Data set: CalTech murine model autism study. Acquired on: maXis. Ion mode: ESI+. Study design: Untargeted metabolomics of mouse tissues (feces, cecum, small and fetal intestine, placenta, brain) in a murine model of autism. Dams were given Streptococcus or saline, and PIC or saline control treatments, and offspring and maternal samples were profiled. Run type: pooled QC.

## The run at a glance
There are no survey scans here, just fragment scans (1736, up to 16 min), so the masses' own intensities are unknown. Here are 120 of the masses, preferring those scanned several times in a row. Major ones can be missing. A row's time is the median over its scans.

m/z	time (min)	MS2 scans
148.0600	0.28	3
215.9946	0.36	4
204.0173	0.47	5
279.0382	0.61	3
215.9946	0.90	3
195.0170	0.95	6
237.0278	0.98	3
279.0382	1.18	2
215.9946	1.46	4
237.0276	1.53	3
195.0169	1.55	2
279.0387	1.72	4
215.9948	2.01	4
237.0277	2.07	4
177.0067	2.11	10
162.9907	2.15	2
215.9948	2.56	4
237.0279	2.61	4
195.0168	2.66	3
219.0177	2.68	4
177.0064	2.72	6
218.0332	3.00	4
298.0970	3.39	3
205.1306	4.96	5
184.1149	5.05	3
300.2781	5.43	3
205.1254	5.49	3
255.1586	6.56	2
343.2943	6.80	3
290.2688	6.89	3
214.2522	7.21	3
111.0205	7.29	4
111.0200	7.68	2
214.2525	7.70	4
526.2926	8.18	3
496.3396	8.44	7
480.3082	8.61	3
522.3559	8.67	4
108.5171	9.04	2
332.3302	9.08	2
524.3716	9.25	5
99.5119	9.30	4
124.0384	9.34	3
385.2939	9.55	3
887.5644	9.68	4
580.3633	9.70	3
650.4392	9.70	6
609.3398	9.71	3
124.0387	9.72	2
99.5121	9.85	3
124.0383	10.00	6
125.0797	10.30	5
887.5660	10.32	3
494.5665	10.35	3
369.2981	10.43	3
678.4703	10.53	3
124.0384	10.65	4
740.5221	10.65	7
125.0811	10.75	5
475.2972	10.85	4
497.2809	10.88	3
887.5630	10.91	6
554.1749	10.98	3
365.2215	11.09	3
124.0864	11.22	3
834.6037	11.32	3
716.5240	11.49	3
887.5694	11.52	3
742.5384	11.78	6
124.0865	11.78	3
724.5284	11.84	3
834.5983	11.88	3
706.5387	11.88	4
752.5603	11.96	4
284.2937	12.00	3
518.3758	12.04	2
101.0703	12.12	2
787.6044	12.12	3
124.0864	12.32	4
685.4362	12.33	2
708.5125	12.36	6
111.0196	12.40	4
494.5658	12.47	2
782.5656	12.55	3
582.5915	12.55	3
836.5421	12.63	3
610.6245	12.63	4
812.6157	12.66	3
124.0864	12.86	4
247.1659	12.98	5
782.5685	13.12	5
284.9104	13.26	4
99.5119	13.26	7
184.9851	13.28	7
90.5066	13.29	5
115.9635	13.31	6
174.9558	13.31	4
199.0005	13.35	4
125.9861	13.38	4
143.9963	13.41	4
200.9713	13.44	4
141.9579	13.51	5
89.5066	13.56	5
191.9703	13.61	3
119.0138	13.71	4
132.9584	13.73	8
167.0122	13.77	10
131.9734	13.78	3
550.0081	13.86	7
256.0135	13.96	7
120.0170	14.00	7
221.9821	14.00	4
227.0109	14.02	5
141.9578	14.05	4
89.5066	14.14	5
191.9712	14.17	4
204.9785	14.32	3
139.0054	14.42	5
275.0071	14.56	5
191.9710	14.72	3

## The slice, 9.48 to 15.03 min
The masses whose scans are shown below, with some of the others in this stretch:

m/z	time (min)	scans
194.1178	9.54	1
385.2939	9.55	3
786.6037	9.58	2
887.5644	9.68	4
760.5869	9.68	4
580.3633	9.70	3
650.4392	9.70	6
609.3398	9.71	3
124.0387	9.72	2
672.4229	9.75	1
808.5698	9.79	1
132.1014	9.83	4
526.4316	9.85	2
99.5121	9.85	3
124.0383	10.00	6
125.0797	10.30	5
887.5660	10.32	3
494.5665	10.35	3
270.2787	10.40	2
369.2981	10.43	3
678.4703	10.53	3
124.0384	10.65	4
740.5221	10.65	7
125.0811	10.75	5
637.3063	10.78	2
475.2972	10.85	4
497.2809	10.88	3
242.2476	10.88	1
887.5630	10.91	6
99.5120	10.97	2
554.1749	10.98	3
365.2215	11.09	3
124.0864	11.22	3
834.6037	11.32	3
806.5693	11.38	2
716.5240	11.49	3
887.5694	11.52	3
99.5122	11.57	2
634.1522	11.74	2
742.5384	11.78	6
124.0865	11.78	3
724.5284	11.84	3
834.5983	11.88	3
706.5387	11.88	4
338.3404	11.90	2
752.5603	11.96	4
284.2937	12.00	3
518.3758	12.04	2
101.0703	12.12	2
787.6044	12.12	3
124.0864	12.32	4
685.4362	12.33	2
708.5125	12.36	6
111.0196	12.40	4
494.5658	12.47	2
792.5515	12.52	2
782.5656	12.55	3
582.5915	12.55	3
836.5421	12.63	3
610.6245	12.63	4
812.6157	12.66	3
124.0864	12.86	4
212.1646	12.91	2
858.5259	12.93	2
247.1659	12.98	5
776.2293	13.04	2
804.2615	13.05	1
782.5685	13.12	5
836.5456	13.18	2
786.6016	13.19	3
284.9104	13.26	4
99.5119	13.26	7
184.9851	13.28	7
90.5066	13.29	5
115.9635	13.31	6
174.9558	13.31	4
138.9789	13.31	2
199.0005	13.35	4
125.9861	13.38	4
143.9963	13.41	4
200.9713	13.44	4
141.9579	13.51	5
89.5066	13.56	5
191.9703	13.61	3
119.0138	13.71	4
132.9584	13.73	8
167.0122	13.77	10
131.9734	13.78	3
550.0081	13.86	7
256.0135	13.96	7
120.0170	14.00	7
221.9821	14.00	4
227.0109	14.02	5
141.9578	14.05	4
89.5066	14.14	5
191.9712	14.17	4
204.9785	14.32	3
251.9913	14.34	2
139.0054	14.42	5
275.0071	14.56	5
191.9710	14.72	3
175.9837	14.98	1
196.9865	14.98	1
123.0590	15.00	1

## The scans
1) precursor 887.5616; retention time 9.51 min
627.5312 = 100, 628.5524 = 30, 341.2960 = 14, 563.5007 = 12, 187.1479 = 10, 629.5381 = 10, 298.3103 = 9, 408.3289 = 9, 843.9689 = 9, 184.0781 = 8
Likely the lipid PI 38:4 (C47H83O13P, [M+H]+). Confidence 0.75.
Fragment ions: 187.1479 C14H19+ | 563.5007 C36H67O4+ | 627.5312 C41H71O4+

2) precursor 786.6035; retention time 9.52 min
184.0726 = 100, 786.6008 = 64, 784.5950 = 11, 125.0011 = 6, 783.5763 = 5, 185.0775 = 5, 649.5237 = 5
PC 36:2, C44H84NO8P, [M+H]+; phosphatidylcholine by its class-specific fragments.
Fragment ions: 184.0726 C5H15NO4P+

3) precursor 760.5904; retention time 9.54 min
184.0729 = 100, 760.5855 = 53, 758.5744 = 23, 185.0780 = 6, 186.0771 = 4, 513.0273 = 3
Likely the lipid PC 34:1 (C42H82NO8P, [M+H]+). This scan alone may not settle the call. Confidence 0.79.
Fragment ions: 184.0729 C5H15NO4P+ | 760.5855 precursor

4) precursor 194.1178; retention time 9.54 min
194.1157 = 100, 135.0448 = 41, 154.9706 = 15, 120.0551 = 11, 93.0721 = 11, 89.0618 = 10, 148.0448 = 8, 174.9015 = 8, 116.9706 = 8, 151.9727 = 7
Tentative composition C11H16NO2+.

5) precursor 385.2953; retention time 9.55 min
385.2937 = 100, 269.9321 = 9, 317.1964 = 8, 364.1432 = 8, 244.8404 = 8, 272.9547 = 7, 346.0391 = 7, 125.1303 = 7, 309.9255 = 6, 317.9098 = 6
Tentative composition C20H42NaO5+. Another ion of the same compound would help confirm this.

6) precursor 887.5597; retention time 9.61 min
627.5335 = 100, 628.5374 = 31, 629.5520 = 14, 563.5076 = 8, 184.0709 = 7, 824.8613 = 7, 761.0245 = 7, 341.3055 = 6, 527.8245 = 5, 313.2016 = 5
Likely the lipid PI 38:4 (C47H83O13P, [M+H]+). Confidence 0.75.
Fragment ions: 313.2016 C17H29O5+ | 341.3055 C21H41O3+ | 627.5335 C41H71O4+ | 629.5520 C41H73O4+

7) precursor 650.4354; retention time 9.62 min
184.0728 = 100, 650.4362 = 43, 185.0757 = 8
Tentatively the lipid PC 25:1;O (C33H64NO9P, [M+H]+). Confidence 0.58.
Fragment ions: 184.0728 C5H15NO4P+ | 650.4362 precursor

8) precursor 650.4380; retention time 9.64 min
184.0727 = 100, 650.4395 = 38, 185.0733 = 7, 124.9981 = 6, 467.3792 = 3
Likely formula C33H64NO9P ([M+H]+, ion C33H65NO9P+). Confidence 0.85. Class: Glycerophospholipids.
Fragment ions: 184.0727 C5H15NO4P+ | 650.4395 precursor

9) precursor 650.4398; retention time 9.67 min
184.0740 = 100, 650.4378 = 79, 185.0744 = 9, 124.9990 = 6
Tentatively the lipid PC 25:1;O (C33H64NO9P, [M+H]+). This scan alone may not settle the call. Confidence 0.69.
Fragment ions: 124.9990 C2H6O4P+ | 650.4378 precursor

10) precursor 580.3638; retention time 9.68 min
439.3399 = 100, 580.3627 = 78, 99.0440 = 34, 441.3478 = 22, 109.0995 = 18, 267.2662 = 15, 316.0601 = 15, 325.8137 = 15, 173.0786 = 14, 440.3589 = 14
Tentative composition C28H55NO9P+. This scan alone may not settle the call. Confidence 0.74.
Fragment ions: 99.0440 C5H7O2+ | 267.2662 C18H35O+ | 439.3399 C26H47O5+ | 441.3478 C26H50O3P+ | 580.3627 precursor

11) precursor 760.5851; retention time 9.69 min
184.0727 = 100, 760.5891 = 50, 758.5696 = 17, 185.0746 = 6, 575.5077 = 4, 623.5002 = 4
Lipid: PC 34:1 (C42H82NO8P, [M+H]+). Only the total of carbons and double bonds is known.
Fragment ions: 184.0727 C5H15NO4P+ | 760.5891 precursor

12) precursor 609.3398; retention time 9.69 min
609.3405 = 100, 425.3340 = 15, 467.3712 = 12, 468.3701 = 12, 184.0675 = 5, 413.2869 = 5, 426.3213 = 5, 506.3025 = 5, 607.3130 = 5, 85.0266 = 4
Composition C34H50NaO8+; not identified further. Another ion of the same compound would help confirm this.

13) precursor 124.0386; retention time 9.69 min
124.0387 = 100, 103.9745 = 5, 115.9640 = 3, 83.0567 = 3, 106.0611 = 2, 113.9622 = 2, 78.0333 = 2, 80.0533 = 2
Composition C6H6NO2+; not identified further. This scan alone may not settle the call.

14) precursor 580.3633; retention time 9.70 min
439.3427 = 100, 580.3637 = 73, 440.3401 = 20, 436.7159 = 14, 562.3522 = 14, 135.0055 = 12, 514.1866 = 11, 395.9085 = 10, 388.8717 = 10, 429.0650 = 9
Tentative composition C28H55NO9P+. This scan alone may not settle the call. Confidence 0.80.
Fragment ions: 439.3427 C26H47O5+ | 562.3522 C28H53NO8P+ loss of H2O | 580.3637 precursor

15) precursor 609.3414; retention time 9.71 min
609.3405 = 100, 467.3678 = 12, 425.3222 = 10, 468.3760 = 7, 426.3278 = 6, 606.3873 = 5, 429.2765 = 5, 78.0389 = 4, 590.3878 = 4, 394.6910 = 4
Composition C34H50NaO8+; not identified further. Another ion of the same compound would help confirm this.

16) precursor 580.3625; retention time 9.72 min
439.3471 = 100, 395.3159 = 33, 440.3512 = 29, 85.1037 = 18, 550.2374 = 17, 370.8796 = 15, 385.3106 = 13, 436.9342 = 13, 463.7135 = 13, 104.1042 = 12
Composition C28H55NO9P+; not identified further. This scan alone may not settle the call.

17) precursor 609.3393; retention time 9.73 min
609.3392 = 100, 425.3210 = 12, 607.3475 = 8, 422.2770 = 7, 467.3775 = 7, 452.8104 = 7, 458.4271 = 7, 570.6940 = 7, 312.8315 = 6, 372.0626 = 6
Tentative composition C34H50NaO8+. Another ion of the same compound would help confirm this.

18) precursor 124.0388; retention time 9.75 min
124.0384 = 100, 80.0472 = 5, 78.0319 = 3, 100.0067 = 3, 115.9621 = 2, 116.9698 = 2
Composition C6H6NO2+; not identified further.

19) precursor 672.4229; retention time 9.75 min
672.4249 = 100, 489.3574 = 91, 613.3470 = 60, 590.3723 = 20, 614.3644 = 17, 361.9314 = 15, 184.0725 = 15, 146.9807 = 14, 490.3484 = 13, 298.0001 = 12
Appears at about the same time as scan 7, and the two masses fit one molecule, C33H64NO9P, as [M+H]+ there and [M+Na]+ here. Likely the lipid PC 25:1;O (C33H64NO9P, [M+Na]+). Confidence 0.83.
Fragment ions: 146.9807 C2H5NaO4P+ | 490.3484 C27H49NNaO5+ | 613.3470 C30H55NaO9P+ loss of C3H9N | 672.4249 precursor

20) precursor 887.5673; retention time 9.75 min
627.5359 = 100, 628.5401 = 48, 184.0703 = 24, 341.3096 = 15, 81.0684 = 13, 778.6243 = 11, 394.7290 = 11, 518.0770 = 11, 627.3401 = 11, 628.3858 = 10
Likely the lipid PI 38:4 (C47H83O13P, [M+H]+). Confidence 0.75.
Fragment ions: 81.0684 C6H9+ | 627.5359 C41H71O4+

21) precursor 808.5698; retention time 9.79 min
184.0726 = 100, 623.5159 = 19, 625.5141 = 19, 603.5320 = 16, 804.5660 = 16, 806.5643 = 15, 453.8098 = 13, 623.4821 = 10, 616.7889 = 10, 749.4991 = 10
Likely formula C42H82NO11P ([M+H]+, ion C42H83NO11P+). Confidence 0.75. Class: Glycerophospholipids.
Fragment ions: 184.0726 C5H15NO4P+ | 603.5320 C39H71O4+ | 623.4821 C37H67O7+ | 623.5159 C38H72O4P+ | 749.4991 C39H74O11P+ loss of C3H9N
Ranked candidates: CCCCCCCCCCCCCCCC(=O)OCC(COP(=O)([O-])OCC[N+](C)(C)C)OC(=O)CCCCCCCC1OOC(CCCCCCCC)O1 as [M+H]+ 44% | CCCCCCCCCCCCCCCC(=O)OCC(COP(=O)(O)OCC[N+](C)(C)C)OC(=O)CCCCCCCC1OOOC1CCCCCCCC as [M]+ 4% | something else 52%

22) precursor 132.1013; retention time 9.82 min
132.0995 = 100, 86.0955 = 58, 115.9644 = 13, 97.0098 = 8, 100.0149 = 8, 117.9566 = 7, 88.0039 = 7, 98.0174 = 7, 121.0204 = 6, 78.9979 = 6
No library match. Formula candidates: C6H14NO2+ 0.09. Precursor loses CH2O2 to 86.0955.

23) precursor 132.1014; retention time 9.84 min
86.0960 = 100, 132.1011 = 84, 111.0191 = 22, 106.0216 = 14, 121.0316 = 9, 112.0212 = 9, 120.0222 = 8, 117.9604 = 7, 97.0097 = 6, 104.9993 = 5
Likely formula C6H13NO2 ([M+H]+, ion C6H14NO2+). Confidence 0.91. Class: Carboxylic acids and derivatives. This scan alone may not settle the call.
Fragment ions: 86.0960 C5H12N+ loss of CH2O2 | 132.1011 precursor
Ranked candidates for C6H13NO2 [M+H]+: Leucine, CC(C)CC(N)C(=O)O 45% | Isoleucine, CCC(C)C(N)C(=O)O 9% | something else 46%

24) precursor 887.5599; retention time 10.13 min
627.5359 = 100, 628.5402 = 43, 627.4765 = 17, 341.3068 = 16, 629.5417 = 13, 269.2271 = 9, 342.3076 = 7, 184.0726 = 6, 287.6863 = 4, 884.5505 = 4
Likely formula C47H83O13P ([M+H]+, ion C47H84O13P+). Confidence 0.94. Class: Glycerophospholipids.
Fragment ions: 269.2271 C20H29+ | 341.3068 C21H41O3+ | 627.5359 C41H71O4+

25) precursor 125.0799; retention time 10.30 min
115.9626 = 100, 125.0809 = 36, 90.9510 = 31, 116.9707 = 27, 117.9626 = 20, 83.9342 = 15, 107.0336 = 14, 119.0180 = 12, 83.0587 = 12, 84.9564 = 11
Likely inorganic or metal-containing ion. This scan alone may not settle the call. Confidence 0.67.

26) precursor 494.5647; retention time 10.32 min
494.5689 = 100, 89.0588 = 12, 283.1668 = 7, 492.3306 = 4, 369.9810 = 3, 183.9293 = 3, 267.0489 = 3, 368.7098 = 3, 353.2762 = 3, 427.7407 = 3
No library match. No formula scored well.

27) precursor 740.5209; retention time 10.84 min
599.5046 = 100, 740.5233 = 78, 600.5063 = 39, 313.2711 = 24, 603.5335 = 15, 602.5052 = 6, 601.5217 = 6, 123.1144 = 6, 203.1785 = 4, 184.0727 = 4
phosphatidylethanolamine; PE 36:4; C41H74NO8P; [M+H]+. Sum composition; the individual chains are not resolved.
Fragment ions: 203.1785 C15H23+ | 313.2711 C19H37O3+ | 599.5046 C39H67O4+ | 601.5217 C39H69O4+ | 603.5335 C39H71O4+ | 740.5233 precursor

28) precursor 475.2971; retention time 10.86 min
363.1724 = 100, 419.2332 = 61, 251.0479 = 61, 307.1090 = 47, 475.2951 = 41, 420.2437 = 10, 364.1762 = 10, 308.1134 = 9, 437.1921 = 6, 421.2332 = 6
Likely formula C28H43O4P ([M+H]+, ion C28H44O4P+). Confidence 0.94. Class: Organic phosphoric acids and derivatives.
Fragment ions: 307.1090 C16H20O4P+ | 363.1724 C20H28O4P+ | 419.2332 C24H36O4P+ loss of C4H8 | 475.2951 precursor
Ranked candidates for C28H43O4P [M+H]+: bis(2,4-ditert-butylphenyl) hydrogen phosphate, CC(C)(C)c1ccc(OP(=O)(O)Oc2ccc(C(C)(C)C)cc2C(C)(C)C)c(C(C)(C)C)c1 48% | something else 52%

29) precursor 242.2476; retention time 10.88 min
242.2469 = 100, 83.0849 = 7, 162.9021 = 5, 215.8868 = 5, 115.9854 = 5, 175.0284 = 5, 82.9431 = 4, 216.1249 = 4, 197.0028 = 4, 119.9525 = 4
Tentative composition C15H32NO+.

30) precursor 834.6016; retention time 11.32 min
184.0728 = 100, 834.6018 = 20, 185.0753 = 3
Fragments are those of a phosphatidylcholine. Mass fits PC 40:6, C48H84NO8P, as [M+H]+. Sum composition; the individual chains are not resolved.
Fragment ions: 184.0728 C5H15NO4P+ | 834.6018 precursor

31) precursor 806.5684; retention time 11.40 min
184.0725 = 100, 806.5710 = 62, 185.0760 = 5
Likely formula C46H80NO8P ([M+H]+, ion C46H81NO8P+). Confidence 0.93. Class: Glycerophospholipids.
Fragment ions: 184.0725 C5H15NO4P+ | 806.5710 precursor

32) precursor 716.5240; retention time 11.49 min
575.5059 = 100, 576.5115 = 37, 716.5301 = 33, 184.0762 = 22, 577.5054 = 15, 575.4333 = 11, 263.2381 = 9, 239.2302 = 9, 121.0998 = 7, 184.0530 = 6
Composition C39H75NO8P+; not identified further. Confidence 1.00. Class: Glycerophospholipids.
Fragment ions: 121.0998 C9H13+ | 184.0762 C12H10NO+ | 263.2381 C18H31O+ | 575.5059 C37H67O4+

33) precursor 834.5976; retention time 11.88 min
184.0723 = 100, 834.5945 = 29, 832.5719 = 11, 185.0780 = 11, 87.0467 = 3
Lipid: PC 40:6 (C48H84NO8P, [M+H]+). Sum composition; the individual chains are not resolved.
Fragment ions: 184.0723 C5H15NO4P+ | 834.5945 precursor

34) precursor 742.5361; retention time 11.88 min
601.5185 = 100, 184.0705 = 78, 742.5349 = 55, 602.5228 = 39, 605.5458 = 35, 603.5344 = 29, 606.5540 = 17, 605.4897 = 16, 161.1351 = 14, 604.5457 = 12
Composition C41H77NO8P+; not identified further. Confidence 0.93. Class: Glycerophospholipids.
Fragment ions: 601.5185 C39H69O4+ | 603.5344 C39H71O4+ | 605.4897 C34H70O6P+ | 742.5349 precursor

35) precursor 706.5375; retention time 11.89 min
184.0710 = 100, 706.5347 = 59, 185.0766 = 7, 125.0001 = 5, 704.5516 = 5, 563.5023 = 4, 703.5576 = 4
Level 3: PC 30:0 | C38H76NO8P | [M+H]+. Only the total of carbons and double bonds is known.
Fragment ions: 125.0001 C2H6O4P+ | 563.5023 C36H67O4+ | 706.5347 precursor

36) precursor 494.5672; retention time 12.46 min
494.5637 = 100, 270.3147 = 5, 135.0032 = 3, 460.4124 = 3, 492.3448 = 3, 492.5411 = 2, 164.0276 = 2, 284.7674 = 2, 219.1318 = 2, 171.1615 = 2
Tentative composition C34H72N+.

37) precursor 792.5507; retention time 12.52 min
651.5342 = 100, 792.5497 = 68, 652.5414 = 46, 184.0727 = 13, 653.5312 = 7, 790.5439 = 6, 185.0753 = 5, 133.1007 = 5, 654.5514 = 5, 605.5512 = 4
Composition C45H79NO8P+; not identified further. Confidence 0.94. Class: Glycerophospholipids.
Fragment ions: 133.1007 C10H13+ | 184.0727 C5H15NO4P+ | 605.5512 C39H73O4+ | 651.5342 C43H71O4+ | 652.5414 C39H75NO4P+

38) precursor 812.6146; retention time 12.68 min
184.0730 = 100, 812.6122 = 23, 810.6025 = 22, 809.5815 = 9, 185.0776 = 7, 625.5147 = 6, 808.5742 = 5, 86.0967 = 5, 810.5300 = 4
Lipid: PC 38:3 (C46H86NO8P, [M+H]+). Only the total of carbons and double bonds is known.
Fragment ions: 86.0967 C5H12N+ | 184.0730 C5H15NO4P+ | 625.5147 C34H74O7P+ | 812.6122 precursor

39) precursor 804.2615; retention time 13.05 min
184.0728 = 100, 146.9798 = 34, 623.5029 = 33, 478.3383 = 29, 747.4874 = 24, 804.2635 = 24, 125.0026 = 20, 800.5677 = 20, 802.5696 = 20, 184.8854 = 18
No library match. No formula scored well.

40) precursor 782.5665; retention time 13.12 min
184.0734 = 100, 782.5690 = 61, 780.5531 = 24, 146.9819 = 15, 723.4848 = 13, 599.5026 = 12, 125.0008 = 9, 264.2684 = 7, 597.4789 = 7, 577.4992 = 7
Composition C42H82NNaO8P+; not identified further. Confidence 0.98. Class: Glycerophospholipids. Another ion of the same compound would help confirm this.
Fragment ions: 146.9819 C2H5NaO4P+ | 264.2684 C18H34N+ | 782.5690 precursor

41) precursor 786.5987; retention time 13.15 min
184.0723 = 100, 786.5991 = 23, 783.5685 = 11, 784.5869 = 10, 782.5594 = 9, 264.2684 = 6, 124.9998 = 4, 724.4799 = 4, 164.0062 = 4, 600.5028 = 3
Composition C44H85NO8P+; not identified further. Confidence 1.00. Class: Glycerophospholipids.
Fragment ions: 124.9998 C2H6O4P+ | 184.0723 C5H15NO4P+ | 264.2684 C18H34N+ | 786.5991 precursor

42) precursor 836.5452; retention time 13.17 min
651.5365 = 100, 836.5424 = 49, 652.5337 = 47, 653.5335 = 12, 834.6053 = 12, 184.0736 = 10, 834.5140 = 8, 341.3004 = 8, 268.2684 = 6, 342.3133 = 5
phosphatidylserine; PS 40:6; C46H78NO10P; [M+H]+. Sum composition; the individual chains are not resolved.
Fragment ions: 342.3133 C24H40N+ | 653.5335 C39H73O7+ | 836.5424 precursor

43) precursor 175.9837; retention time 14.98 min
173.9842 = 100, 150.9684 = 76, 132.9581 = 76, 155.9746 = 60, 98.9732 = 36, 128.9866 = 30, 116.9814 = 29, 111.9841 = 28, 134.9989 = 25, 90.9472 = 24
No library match. No formula scored well.

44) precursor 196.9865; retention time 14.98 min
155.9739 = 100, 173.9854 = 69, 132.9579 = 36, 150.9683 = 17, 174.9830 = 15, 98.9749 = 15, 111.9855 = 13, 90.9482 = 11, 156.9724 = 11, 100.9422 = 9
Likely inorganic or metal-containing ion. Confidence 0.80.

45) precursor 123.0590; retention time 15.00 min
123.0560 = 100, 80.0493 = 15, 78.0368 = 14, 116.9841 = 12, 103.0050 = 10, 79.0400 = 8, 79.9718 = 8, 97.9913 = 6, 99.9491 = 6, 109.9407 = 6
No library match. No formula scored well. Precursor loses CH3NO to 78.0368.

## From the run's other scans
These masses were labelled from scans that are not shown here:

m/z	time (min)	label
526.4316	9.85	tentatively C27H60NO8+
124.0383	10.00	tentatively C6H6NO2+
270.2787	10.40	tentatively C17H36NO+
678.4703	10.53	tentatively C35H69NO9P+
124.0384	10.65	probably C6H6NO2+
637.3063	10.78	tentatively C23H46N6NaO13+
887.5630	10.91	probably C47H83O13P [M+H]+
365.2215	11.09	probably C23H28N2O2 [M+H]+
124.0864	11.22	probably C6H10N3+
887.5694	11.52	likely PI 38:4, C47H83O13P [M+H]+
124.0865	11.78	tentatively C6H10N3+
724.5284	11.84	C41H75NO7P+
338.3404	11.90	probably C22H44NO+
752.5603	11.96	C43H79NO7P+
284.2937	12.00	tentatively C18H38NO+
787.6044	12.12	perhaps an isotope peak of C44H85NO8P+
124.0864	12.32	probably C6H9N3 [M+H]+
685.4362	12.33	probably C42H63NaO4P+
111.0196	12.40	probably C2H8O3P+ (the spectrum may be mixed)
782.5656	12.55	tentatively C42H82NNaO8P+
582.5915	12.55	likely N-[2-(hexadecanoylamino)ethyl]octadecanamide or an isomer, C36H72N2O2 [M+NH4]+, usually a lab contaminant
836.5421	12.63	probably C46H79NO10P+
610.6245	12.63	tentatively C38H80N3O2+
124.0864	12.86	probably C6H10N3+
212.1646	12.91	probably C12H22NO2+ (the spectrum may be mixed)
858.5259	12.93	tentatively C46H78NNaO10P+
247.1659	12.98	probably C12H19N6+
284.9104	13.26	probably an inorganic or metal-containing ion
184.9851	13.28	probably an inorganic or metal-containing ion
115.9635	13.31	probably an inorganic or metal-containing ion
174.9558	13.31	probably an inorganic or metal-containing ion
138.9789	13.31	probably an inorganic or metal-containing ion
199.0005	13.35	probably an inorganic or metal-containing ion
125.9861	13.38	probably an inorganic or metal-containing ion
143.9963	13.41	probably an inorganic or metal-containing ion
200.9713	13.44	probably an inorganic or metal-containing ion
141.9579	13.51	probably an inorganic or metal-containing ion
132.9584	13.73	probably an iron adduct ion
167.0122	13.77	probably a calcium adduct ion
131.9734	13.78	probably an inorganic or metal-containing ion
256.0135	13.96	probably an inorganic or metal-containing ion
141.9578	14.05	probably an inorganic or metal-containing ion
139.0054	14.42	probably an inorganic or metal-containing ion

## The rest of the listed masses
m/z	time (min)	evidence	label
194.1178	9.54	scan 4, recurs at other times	tentatively C11H16NO2+ (perhaps background, or a peak's tail)
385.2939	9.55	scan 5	tentatively C20H42NaO5+
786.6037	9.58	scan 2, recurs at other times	PC 36:2, C44H84NO8P [M+H]+ (perhaps background, or a peak's tail)
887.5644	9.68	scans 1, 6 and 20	likely PI 38:4, C47H83O13P [M+H]+
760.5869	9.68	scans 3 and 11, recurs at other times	likely PC 34:1, C42H82NO8P [M+H]+ (perhaps background, or a peak's tail)
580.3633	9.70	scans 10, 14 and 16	tentatively C28H55NO9P+
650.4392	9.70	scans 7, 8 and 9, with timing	probably [M+H]+ of the molecule that gives 672.4229 (likely PC 25:1;O)
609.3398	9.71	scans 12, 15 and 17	probably C34H50NaO8+
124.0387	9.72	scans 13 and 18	probably C6H6NO2+
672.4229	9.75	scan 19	likely PC 25:1;O, C33H64NO9P [M+Na]+
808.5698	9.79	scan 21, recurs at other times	probably C42H82NO11P [M+H]+ (perhaps background, or a peak's tail)
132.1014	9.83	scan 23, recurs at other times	probably C6H13NO2 [M+H]+ (perhaps background, or a peak's tail)
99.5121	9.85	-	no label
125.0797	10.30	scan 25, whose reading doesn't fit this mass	no label
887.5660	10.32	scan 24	probably C47H83O13P [M+H]+
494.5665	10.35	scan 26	no label
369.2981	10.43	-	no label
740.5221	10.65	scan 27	PE 36:4, C41H74NO8P [M+H]+
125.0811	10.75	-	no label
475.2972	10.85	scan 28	probably C28H43O4P [M+H]+
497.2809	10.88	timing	probably [M+Na]+ of the molecule that gives 475.2972 (C28H43O4P)
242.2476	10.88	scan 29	tentatively C15H32NO+
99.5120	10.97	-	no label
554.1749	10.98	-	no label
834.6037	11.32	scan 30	PC 40:6, C48H84NO8P [M+H]+
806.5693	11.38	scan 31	probably C46H80NO8P [M+H]+
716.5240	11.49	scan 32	C39H75NO8P+
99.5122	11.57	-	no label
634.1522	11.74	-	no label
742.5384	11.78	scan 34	C41H77NO8P+
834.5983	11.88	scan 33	PC 40:6, C48H84NO8P [M+H]+
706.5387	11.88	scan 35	PC 30:0, C38H76NO8P [M+H]+
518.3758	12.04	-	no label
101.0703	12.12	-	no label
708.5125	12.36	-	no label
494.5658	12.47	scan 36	tentatively C34H72N+
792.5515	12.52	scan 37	C45H79NO8P+
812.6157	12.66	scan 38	PC 38:3, C46H86NO8P [M+H]+
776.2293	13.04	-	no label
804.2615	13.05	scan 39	no label
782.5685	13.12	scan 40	probably C42H82NNaO8P+
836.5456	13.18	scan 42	PS 40:6, C46H78NO10P [M+H]+
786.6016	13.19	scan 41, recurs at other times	C44H85NO8P+ (perhaps background, or a peak's tail)
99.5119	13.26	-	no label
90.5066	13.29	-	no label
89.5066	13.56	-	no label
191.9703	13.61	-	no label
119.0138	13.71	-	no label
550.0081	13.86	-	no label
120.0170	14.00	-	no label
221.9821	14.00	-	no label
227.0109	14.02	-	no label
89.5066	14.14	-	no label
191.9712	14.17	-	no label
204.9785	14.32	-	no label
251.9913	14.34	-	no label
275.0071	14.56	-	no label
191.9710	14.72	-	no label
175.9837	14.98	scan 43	no label
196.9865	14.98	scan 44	probably an inorganic or metal-containing ion
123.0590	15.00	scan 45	no label

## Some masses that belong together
- At 9.75 min, 2 masses probably come from one molecule, likely PC 25:1;O (C33H64NO9P): 672.4229 [M+Na]+ and 650.4392 [M+H]+.
- At 10.85 min, 2 masses probably come from one molecule, C28H43O4P: 475.2972 [M+H]+ and 497.2809 [M+Na]+.